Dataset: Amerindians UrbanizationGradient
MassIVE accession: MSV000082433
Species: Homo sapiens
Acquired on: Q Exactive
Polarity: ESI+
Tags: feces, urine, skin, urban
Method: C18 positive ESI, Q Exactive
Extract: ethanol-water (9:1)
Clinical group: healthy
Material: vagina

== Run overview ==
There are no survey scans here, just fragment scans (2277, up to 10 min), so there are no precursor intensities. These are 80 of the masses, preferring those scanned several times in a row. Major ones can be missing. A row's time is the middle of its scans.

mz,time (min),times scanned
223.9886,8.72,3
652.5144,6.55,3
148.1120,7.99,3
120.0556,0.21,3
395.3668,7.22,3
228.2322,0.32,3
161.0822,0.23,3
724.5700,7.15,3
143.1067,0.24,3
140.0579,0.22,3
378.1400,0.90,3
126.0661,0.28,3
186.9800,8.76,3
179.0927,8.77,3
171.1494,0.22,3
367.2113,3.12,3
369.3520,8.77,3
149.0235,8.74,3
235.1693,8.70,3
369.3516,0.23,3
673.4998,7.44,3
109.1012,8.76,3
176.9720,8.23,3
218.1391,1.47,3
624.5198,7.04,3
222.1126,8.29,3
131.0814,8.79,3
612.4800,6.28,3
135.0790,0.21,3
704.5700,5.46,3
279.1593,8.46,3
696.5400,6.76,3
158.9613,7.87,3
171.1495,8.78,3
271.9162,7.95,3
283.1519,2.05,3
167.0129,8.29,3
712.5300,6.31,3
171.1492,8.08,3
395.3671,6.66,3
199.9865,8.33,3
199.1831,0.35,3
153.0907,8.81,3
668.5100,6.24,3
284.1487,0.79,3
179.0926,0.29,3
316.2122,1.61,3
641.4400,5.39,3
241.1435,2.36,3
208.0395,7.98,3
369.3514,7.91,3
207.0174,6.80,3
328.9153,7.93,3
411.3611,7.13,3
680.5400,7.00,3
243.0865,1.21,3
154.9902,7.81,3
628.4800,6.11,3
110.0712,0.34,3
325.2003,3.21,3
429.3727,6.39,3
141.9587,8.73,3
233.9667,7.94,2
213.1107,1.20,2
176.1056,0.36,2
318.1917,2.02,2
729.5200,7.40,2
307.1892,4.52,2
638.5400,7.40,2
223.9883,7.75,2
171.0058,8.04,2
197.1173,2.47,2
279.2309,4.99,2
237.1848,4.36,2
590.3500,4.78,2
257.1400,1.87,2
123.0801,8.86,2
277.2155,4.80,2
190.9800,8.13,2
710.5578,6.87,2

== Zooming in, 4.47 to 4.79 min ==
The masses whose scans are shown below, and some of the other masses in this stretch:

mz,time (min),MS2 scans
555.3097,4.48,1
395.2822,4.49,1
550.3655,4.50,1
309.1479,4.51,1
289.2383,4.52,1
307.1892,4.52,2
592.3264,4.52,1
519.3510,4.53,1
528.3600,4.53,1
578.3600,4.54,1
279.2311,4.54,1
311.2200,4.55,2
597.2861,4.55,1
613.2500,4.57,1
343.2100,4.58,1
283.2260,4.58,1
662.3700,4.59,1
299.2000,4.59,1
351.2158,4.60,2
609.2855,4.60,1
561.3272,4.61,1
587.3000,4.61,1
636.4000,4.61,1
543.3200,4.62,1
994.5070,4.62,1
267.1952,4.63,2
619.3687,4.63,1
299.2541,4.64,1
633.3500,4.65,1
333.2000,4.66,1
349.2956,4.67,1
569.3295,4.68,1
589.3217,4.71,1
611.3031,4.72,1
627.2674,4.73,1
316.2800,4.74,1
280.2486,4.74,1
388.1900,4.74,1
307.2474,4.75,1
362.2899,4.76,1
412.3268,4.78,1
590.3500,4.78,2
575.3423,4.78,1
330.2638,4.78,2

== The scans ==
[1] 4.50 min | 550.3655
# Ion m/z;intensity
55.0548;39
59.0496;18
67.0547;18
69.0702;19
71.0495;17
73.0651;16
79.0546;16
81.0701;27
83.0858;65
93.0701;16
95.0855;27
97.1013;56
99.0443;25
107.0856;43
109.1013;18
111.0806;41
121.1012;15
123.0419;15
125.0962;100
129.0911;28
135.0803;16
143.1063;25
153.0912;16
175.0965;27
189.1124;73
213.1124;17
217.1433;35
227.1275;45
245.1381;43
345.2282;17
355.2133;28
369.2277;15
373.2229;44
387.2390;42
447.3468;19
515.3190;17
By mass alone: 109.1013 C8H13+, 107.0856 C8H11+, 99.0443 C5H7O2+, 97.1013 C7H13+, 95.0855 C7H11+, 93.0701 C7H9+, 83.0858 C6H11+, 81.0701 C6H9+, 79.0546 C6H7+, 73.0651 C4H9O+, 71.0495 C4H7O+, 69.0702 C5H9+, 67.0547 C5H7+, 59.0496 C3H7O+, 55.0548 C4H7+. Candidate ion formulas, none certain: C31H53NO5P+, score 0.18. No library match.

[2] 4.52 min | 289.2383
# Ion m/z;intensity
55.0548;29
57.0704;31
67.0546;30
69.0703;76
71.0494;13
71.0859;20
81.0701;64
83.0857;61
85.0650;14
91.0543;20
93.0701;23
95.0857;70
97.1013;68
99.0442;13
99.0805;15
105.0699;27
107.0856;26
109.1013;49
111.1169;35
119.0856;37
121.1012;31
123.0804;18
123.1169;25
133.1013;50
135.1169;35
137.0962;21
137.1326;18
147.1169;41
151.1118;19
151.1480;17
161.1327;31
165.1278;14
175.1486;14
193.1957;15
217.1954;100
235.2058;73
C16H33O4+; most likely C16H32O4 as [M+H]+. No structure assigned. Estimated probability 1.00. Class: Fatty Acyls.
Ranked candidates for C16H32O4 [M+H]+:
- 10,16-dihydroxyhexadecanoic acid, O=C(O)CCCCCCCCC(O)CCCCCCO, p=0.13
- 9,16-dihydroxy-palmitic acid, O=C(O)CCCCCCCC(O)CCCCCCCO, p=0.05
- 11,16-dihydroxyhexadecanoic acid, O=C(O)CCCCCCCCCC(O)CCCCCO, p=0.03
- other, p=0.79
Annotated peaks:
- 235.2058 = C16H27O+ (loss of 3 H2O)
- 217.1954 = C16H25+
- 193.1957 = C14H25+
- 175.1486 = C13H19+
- 151.1480 = C11H19+
- 151.1118 = C10H15O+
- 147.1169 = C11H15+
- 137.1326 = C10H17+
- 137.0962 = C9H13O+
- 135.1169 = C10H15+
- 123.1169 = C9H15+
- 119.0856 = C9H11+
- 111.1169 = C8H15+
- 109.1013 = C8H13+
- 107.0856 = C8H11+
- 105.0699 = C8H9+
- 99.0805 = C6H11O+
- 99.0442 = C5H7O2+
- 97.1013 = C7H13+
- 95.0857 = C7H11+
- 93.0701 = C7H9+
- 91.0543 = C7H7+
- 85.0650 = C5H9O+
- 83.0857 = C6H11+
- 81.0701 = C6H9+
- 71.0859 = C5H11+
- 71.0494 = C4H7O+
- 69.0703 = C5H9+
- 67.0546 = C5H7+
- 57.0704 = C4H9+
- 55.0548 = C4H7+

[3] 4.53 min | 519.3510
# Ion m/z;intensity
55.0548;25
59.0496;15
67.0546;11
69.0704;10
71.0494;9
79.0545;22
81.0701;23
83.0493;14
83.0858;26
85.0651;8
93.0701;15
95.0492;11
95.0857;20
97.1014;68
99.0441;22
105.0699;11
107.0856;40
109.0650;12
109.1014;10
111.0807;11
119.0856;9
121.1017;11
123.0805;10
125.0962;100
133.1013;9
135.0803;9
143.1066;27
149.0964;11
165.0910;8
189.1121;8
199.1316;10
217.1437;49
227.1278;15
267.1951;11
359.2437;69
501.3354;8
Ion formula probably C27H51O9+.
Annotated peaks:
- 359.2437 = C19H35O6+
- 267.1951 = C16H27O3+
- 227.1278 = C12H19O4+
- 217.1437 = C11H21O4+
- 189.1121 = C9H17O4+
- 165.0910 = C10H13O2+
- 149.0964 = C10H13O+
- 143.1066 = C8H15O2+
- 135.0803 = C9H11O+
- 119.0856 = C9H11+
- 111.0807 = C7H11O+
- 109.1014 = C8H13+
- 109.0650 = C7H9O+
- 107.0856 = C8H11+
- 105.0699 = C8H9+
- 99.0441 = C5H7O2+
- 97.1014 = C7H13+
- 95.0857 = C7H11+
- 95.0492 = C6H7O+
- 93.0701 = C7H9+
- 85.0651 = C5H9O+
- 83.0858 = C6H11+
- 83.0493 = C5H7O+
- 81.0701 = C6H9+
- 79.0545 = C6H7+
- 71.0494 = C4H7O+
- 69.0704 = C5H9+
- 67.0546 = C5H7+
- 59.0496 = C3H7O+
- 55.0548 = C4H7+

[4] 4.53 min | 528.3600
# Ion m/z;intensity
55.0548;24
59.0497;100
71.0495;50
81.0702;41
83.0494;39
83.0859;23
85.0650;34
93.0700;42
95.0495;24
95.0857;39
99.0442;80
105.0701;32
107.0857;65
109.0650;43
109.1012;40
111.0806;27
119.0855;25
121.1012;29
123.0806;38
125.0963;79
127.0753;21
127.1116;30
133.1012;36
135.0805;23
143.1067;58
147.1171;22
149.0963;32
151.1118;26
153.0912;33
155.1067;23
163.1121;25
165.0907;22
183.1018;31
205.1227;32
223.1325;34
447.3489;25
By mass alone: 163.1121 C11H15O+, 149.0963 C10H13O+, 147.1171 C11H15+, 119.0855 C9H11+, 109.1012 C8H13+, 109.0650 C7H9O+, 107.0857 C8H11+, 105.0701 C8H9+, 99.0442 C5H7O2+, 95.0857 C7H11+, 95.0495 C6H7O+, 93.0700 C7H9+, 85.0650 C5H9O+, 83.0859 C6H11+, 83.0494 C5H7O+, 81.0702 C6H9+, 71.0495 C4H7O+, 59.0497 C3H7O+, 55.0548 C4H7+. Candidate ion formulas, none certain: C32H51NO3P+, score 0.09. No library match.

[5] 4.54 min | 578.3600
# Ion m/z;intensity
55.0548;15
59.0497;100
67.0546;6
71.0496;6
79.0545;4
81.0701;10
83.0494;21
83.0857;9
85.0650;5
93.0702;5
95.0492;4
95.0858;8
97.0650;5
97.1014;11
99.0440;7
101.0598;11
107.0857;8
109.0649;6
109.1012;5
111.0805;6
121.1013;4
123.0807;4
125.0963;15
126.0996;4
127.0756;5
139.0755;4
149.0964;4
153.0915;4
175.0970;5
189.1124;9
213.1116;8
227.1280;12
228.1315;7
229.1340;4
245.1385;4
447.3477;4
By mass alone: 127.0756 C7H11O2+, 109.1012 C8H13+, 107.0857 C8H11+, 97.1014 C7H13+, 95.0858 C7H11+, 93.0702 C7H9+, 83.0857 C6H11+, 83.0494 C5H7O+, 81.0701 C6H9+, 71.0496 C4H7O+, 67.0546 C5H7+, 59.0497 C3H7O+, 55.0548 C4H7+. Formula: undetermined. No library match.

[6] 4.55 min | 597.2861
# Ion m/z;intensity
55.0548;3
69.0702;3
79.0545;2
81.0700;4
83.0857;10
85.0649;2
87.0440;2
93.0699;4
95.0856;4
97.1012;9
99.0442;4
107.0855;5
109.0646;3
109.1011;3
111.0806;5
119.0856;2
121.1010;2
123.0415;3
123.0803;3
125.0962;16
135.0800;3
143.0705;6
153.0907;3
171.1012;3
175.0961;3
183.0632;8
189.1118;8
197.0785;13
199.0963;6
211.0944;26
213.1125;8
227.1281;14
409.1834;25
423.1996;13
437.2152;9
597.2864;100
Ion formula probably C28H46NaO12+.
Annotated peaks:
- 597.2864 = C28H46NaO12+ (precursor)
- 409.1834 = C19H30NaO8+
- 227.1281 = C12H19O4+
- 213.1125 = C11H17O4+
- 211.0944 = C9H16NaO4+
- 199.0963 = C10H15O4+
- 197.0785 = C8H14NaO4+
- 189.1118 = C9H17O4+
- 183.0632 = C7H12NaO4+
- 175.0961 = C8H15O4+
- 171.1012 = C9H15O3+
- 153.0907 = C9H13O2+
- 143.0705 = C7H11O3+
- 135.0800 = C9H11O+
- 123.0415 = C5H8NaO2+
- 119.0856 = C9H11+
- 111.0806 = C7H11O+
- 109.1011 = C8H13+
- 109.0646 = C7H9O+
- 107.0855 = C8H11+
- 99.0442 = C5H7O2+
- 97.1012 = C7H13+
- 95.0856 = C7H11+
- 93.0699 = C7H9+
- 87.0440 = C4H7O2+
- 85.0649 = C5H9O+
- 83.0857 = C6H11+
- 81.0700 = C6H9+
- 79.0545 = C6H7+
- 69.0702 = C5H9+
- 55.0548 = C4H7+

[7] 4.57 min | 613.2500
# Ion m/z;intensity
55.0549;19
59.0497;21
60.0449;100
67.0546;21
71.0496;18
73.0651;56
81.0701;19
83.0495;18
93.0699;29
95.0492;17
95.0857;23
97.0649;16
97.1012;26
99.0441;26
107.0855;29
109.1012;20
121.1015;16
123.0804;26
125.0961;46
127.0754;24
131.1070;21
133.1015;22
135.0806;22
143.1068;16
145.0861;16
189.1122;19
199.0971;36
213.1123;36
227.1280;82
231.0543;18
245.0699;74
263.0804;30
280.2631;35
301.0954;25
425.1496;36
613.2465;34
By mass alone: 131.1070 C7H15O2+, 109.1012 C8H13+, 107.0855 C8H11+, 97.1012 C7H13+, 95.0857 C7H11+, 93.0699 C7H9+, 83.0495 C5H7O+, 81.0701 C6H9+, 73.0651 C4H9O+, 71.0496 C4H7O+, 67.0546 C5H7+, 60.0449 C2H6NO+, 59.0497 C3H7O+, 55.0549 C4H7+. Formula: undetermined. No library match.

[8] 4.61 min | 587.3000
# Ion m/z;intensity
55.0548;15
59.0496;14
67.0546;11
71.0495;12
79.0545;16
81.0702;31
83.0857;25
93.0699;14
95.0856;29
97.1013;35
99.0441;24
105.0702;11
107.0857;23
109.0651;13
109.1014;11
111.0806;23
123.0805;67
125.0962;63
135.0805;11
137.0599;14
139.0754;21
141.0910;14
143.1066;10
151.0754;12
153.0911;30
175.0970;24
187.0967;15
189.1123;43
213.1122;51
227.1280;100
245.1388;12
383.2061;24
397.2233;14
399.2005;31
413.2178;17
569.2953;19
By mass alone: 109.1014 C8H13+, 109.0651 C7H9O+, 107.0857 C8H11+, 105.0702 C8H9+, 97.1013 C7H13+, 95.0856 C7H11+, 93.0699 C7H9+, 83.0857 C6H11+, 81.0702 C6H9+, 79.0545 C6H7+, 71.0495 C4H7O+, 67.0546 C5H7+, 59.0496 C3H7O+, 55.0548 C4H7+. Candidate ion formulas, none certain: C29H48O10P+, score 0.13. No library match.

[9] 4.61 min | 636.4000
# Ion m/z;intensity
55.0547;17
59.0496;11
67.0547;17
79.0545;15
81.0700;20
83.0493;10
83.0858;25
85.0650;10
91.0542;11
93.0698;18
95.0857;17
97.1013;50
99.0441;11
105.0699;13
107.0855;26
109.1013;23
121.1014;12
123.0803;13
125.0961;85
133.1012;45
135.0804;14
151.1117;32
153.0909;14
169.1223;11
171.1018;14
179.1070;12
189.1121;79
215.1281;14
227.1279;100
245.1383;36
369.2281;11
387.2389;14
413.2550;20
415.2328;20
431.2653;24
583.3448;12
Ion formula probably C31H58NO12+.
Annotated peaks:
- 583.3448 = C31H51O10+ (loss of 2 H2O + NH3)
- 431.2653 = C22H39O8+
- 415.2328 = C21H35O8+
- 413.2550 = C22H37O7+
- 387.2389 = C20H35O7+
- 369.2281 = C20H33O6+
- 245.1383 = C12H21O5+
- 227.1279 = C12H19O4+
- 215.1281 = C11H19O4+
- 189.1121 = C9H17O4+
- 179.1070 = C11H15O2+
- 171.1018 = C9H15O3+
- 169.1223 = C10H17O2+
- 153.0909 = C9H13O2+
- 151.1117 = C10H15O+
- 135.0804 = C9H11O+
- 109.1013 = C8H13+
- 107.0855 = C8H11+
- 105.0699 = C8H9+
- 99.0441 = C5H7O2+
- 97.1013 = C7H13+
- 95.0857 = C7H11+
- 93.0698 = C7H9+
- 91.0542 = C7H7+
- 85.0650 = C5H9O+
- 83.0858 = C6H11+
- 83.0493 = C5H7O+
- 81.0700 = C6H9+
- 79.0545 = C6H7+
- 67.0547 = C5H7+
- 59.0496 = C3H7O+
- 55.0547 = C4H7+

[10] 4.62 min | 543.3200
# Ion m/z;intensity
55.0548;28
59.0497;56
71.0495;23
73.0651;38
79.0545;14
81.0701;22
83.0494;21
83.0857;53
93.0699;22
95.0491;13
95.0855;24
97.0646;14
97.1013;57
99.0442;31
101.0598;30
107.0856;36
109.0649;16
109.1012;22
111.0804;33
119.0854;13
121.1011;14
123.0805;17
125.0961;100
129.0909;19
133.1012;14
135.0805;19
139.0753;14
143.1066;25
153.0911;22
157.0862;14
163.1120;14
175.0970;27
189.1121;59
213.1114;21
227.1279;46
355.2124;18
Ion formula probably C28H47O10+. Estimated probability 0.88.
Annotated peaks:
- 355.2124 = C19H31O6+
- 227.1279 = C12H19O4+
- 213.1114 = C11H17O4+
- 189.1121 = C9H17O4+
- 175.0970 = C8H15O4+
- 163.1120 = C11H15O+
- 157.0862 = C8H13O3+
- 153.0911 = C9H13O2+
- 143.1066 = C8H15O2+
- 139.0753 = C8H11O2+
- 135.0805 = C9H11O+
- 129.0909 = C7H13O2+
- 119.0854 = C9H11+
- 111.0804 = C7H11O+
- 109.1012 = C8H13+
- 109.0649 = C7H9O+
- 107.0856 = C8H11+
- 101.0598 = C5H9O2+
- 99.0442 = C5H7O2+
- 97.1013 = C7H13+
- 97.0646 = C6H9O+
- 95.0855 = C7H11+
- 95.0491 = C6H7O+
- 93.0699 = C7H9+
- 83.0857 = C6H11+
- 83.0494 = C5H7O+
- 81.0701 = C6H9+
- 79.0545 = C6H7+
- 73.0651 = C4H9O+
- 71.0495 = C4H7O+
- 59.0497 = C3H7O+
- 55.0548 = C4H7+

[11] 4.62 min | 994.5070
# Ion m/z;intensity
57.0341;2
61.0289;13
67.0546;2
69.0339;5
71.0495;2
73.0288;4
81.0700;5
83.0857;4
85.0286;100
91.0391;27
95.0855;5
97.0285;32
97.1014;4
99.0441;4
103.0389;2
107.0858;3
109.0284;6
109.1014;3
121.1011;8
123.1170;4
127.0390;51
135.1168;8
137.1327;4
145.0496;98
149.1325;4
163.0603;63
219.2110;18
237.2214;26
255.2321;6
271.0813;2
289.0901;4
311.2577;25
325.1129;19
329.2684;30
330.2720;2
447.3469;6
By mass alone: 135.1168 C10H15+, 91.0391 C3H7O3+, 85.0286 C4H5O2+, 81.0700 C6H9+, 69.0339 C4H5O+, 61.0289 C2H5O2+. Formula: undetermined. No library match.

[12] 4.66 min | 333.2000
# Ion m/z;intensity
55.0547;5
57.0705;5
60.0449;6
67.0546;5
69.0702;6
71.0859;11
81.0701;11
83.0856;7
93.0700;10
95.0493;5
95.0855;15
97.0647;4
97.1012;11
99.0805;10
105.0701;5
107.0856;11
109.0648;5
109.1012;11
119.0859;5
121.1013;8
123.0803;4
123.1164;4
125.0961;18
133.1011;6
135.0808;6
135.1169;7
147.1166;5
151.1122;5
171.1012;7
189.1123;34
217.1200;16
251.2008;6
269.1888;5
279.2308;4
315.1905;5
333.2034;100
Losses from the precursor: H2O to 315.1905. By mass alone: 151.1122 C10H15O+, 147.1166 C11H15+, 135.1169 C10H15+, 135.0808 C9H11O+, 123.1164 C9H15+, 119.0859 C9H11+, 109.1012 C8H13+, 107.0856 C8H11+, 105.0701 C8H9+, 97.1012 C7H13+, 95.0855 C7H11+, 95.0493 C6H7O+, 93.0700 C7H9+, 83.0856 C6H11+, 81.0701 C6H9+, 71.0859 C5H11+, 69.0702 C5H9+, 67.0546 C5H7+, 60.0449 C2H6NO+, 57.0705 C4H9+, 55.0547 C4H7+. Formula: undetermined. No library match.

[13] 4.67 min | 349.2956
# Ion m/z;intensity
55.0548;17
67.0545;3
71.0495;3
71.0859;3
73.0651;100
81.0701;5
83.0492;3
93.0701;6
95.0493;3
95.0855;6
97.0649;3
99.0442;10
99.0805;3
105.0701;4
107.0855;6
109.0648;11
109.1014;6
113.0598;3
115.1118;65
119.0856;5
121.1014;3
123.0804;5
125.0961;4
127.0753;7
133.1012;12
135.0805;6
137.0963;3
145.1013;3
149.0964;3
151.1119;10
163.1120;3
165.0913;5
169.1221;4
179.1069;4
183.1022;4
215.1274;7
Candidate ion formulas, none certain: C19H41O5+, score 0.60. The first would be C19H40O5 as [M+H]+. If C19H41O5+: assigned ions: 151.1119 C10H15O+, 135.0805 C9H11O+, 127.0753 C7H11O2+, 119.0856 C9H11+, 115.1118 C7H15O+, 109.1014 C8H13+, 109.0648 C7H9O+, 107.0855 C8H11+, 105.0701 C8H9+, 99.0442 C5H7O2+, 95.0855 C7H11+, 93.0701 C7H9+, 81.0701 C6H9+, 73.0651 C4H9O+, 55.0548 C4H7+. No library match.

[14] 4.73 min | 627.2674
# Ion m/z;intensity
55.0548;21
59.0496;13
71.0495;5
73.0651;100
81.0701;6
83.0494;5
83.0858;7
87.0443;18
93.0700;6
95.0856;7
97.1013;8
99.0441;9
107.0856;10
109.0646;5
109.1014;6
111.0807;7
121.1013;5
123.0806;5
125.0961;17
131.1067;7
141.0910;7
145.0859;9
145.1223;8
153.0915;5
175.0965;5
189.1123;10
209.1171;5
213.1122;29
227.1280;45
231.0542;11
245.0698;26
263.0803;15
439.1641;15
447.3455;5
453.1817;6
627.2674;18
Ion formula probably C36H39N2O8+. A better scan would help confirm this. Estimated probability 0.78.
Annotated peaks:
- 627.2674 = C36H39N2O8+ (precursor)
- 453.1817 = C28H25N2O4+
- 439.1641 = C27H23N2O4+
- 263.0803 = C16H11N2O2+
- 245.0698 = C16H9N2O+
- 227.1280 = C12H19O4+
- 213.1122 = C11H17O4+
- 209.1171 = C12H17O3+
- 189.1123 = C9H17O4+
- 175.0965 = C8H15O4+
- 153.0915 = C9H13O2+
- 145.1223 = C8H17O2+
- 145.0859 = C7H13O3+
- 141.0910 = C8H13O2+
- 131.1067 = C7H15O2+
- 111.0807 = C7H11O+
- 109.1014 = C8H13+
- 109.0646 = C7H9O+
- 107.0856 = C8H11+
- 99.0441 = C5H7O2+
- 97.1013 = C7H13+
- 95.0856 = C7H11+
- 93.0700 = C7H9+
- 87.0443 = C4H7O2+
- 83.0858 = C6H11+
- 83.0494 = C5H7O+
- 81.0701 = C6H9+
- 73.0651 = C4H9O+
- 71.0495 = C4H7O+
- 59.0496 = C3H7O+
- 55.0548 = C4H7+

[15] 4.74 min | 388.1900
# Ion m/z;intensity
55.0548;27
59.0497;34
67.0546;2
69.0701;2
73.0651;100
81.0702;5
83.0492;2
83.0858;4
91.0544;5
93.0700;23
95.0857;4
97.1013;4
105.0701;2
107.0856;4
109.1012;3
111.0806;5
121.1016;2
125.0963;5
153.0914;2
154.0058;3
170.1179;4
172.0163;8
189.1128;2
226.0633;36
Candidate ion formulas, none certain: C25H26NO3+, score 0.73. If C25H26NO3+: fragments: 170.1179 C9H16NO2+, 111.0806 C7H11O+, 107.0856 C8H11+, 97.1013 C7H13+, 93.0700 C7H9+, 91.0544 C7H7+, 81.0702 C6H9+, 73.0651 C4H9O+, 59.0497 C3H7O+, 55.0548 C4H7+. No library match.

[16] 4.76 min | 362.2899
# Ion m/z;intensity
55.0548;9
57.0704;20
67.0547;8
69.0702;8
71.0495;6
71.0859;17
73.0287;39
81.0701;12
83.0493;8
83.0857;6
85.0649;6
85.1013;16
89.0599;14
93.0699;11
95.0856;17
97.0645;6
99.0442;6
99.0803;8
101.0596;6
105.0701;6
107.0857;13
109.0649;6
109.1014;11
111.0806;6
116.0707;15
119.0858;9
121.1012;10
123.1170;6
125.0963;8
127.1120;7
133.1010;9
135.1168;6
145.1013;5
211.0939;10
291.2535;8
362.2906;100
Ion formula probably C19H40NO5+. Estimated probability 0.70.
Annotated peaks:
- 362.2906 = C19H40NO5+ (precursor)
- 291.2535 = C16H35O4+ (loss of C3H5NO)
- 145.1013 = C11H13+
- 135.1168 = C10H15+
- 127.1120 = C8H15O+
- 123.1170 = C9H15+
- 119.0858 = C9H11+
- 111.0806 = C7H11O+
- 109.1014 = C8H13+
- 109.0649 = C7H9O+
- 107.0857 = C8H11+
- 105.0701 = C8H9+
- 101.0596 = C5H9O2+
- 99.0803 = C6H11O+
- 99.0442 = C5H7O2+
- 97.0645 = C6H9O+
- 95.0856 = C7H11+
- 93.0699 = C7H9+
- 85.1013 = C6H13+
- 85.0649 = C5H9O+
- 83.0857 = C6H11+
- 83.0493 = C5H7O+
- 81.0701 = C6H9+
- 73.0287 = C3H5O2+
- 71.0859 = C5H11+
- 71.0495 = C4H7O+
- 69.0702 = C5H9+
- 67.0547 = C5H7+
- 57.0704 = C4H9+
- 55.0548 = C4H7+

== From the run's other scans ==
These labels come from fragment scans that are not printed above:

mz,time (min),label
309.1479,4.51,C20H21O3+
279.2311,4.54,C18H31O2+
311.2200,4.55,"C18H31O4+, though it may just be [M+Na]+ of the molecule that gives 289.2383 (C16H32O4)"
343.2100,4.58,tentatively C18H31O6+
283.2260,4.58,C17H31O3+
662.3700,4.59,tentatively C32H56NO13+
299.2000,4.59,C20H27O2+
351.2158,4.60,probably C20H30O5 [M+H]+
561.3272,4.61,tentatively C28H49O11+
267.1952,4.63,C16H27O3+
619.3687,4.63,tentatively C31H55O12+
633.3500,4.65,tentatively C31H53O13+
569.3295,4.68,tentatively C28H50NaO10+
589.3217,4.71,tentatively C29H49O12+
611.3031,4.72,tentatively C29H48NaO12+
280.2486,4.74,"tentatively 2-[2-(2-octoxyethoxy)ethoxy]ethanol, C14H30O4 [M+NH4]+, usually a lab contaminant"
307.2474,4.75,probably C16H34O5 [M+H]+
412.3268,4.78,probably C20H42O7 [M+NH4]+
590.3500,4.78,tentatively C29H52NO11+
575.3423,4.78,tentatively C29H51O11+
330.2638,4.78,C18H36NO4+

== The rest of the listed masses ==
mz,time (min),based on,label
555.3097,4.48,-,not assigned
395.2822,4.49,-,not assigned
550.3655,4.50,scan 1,not assigned
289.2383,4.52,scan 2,probably C16H32O4 [M+H]+
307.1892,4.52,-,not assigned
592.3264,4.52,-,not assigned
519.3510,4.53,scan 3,tentatively C27H51O9+
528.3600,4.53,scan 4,not assigned
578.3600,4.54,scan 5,not assigned
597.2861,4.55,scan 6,tentatively C28H46NaO12+
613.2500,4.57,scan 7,not assigned
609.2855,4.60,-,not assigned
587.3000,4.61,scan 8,not assigned
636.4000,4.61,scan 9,tentatively C31H58NO12+
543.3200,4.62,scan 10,tentatively C28H47O10+
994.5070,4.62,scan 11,not assigned
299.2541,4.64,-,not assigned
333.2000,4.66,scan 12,not assigned
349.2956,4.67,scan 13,not assigned
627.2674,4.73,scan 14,tentatively C36H39N2O8+
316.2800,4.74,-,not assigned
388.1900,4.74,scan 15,not assigned
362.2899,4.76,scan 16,tentatively C19H40NO5+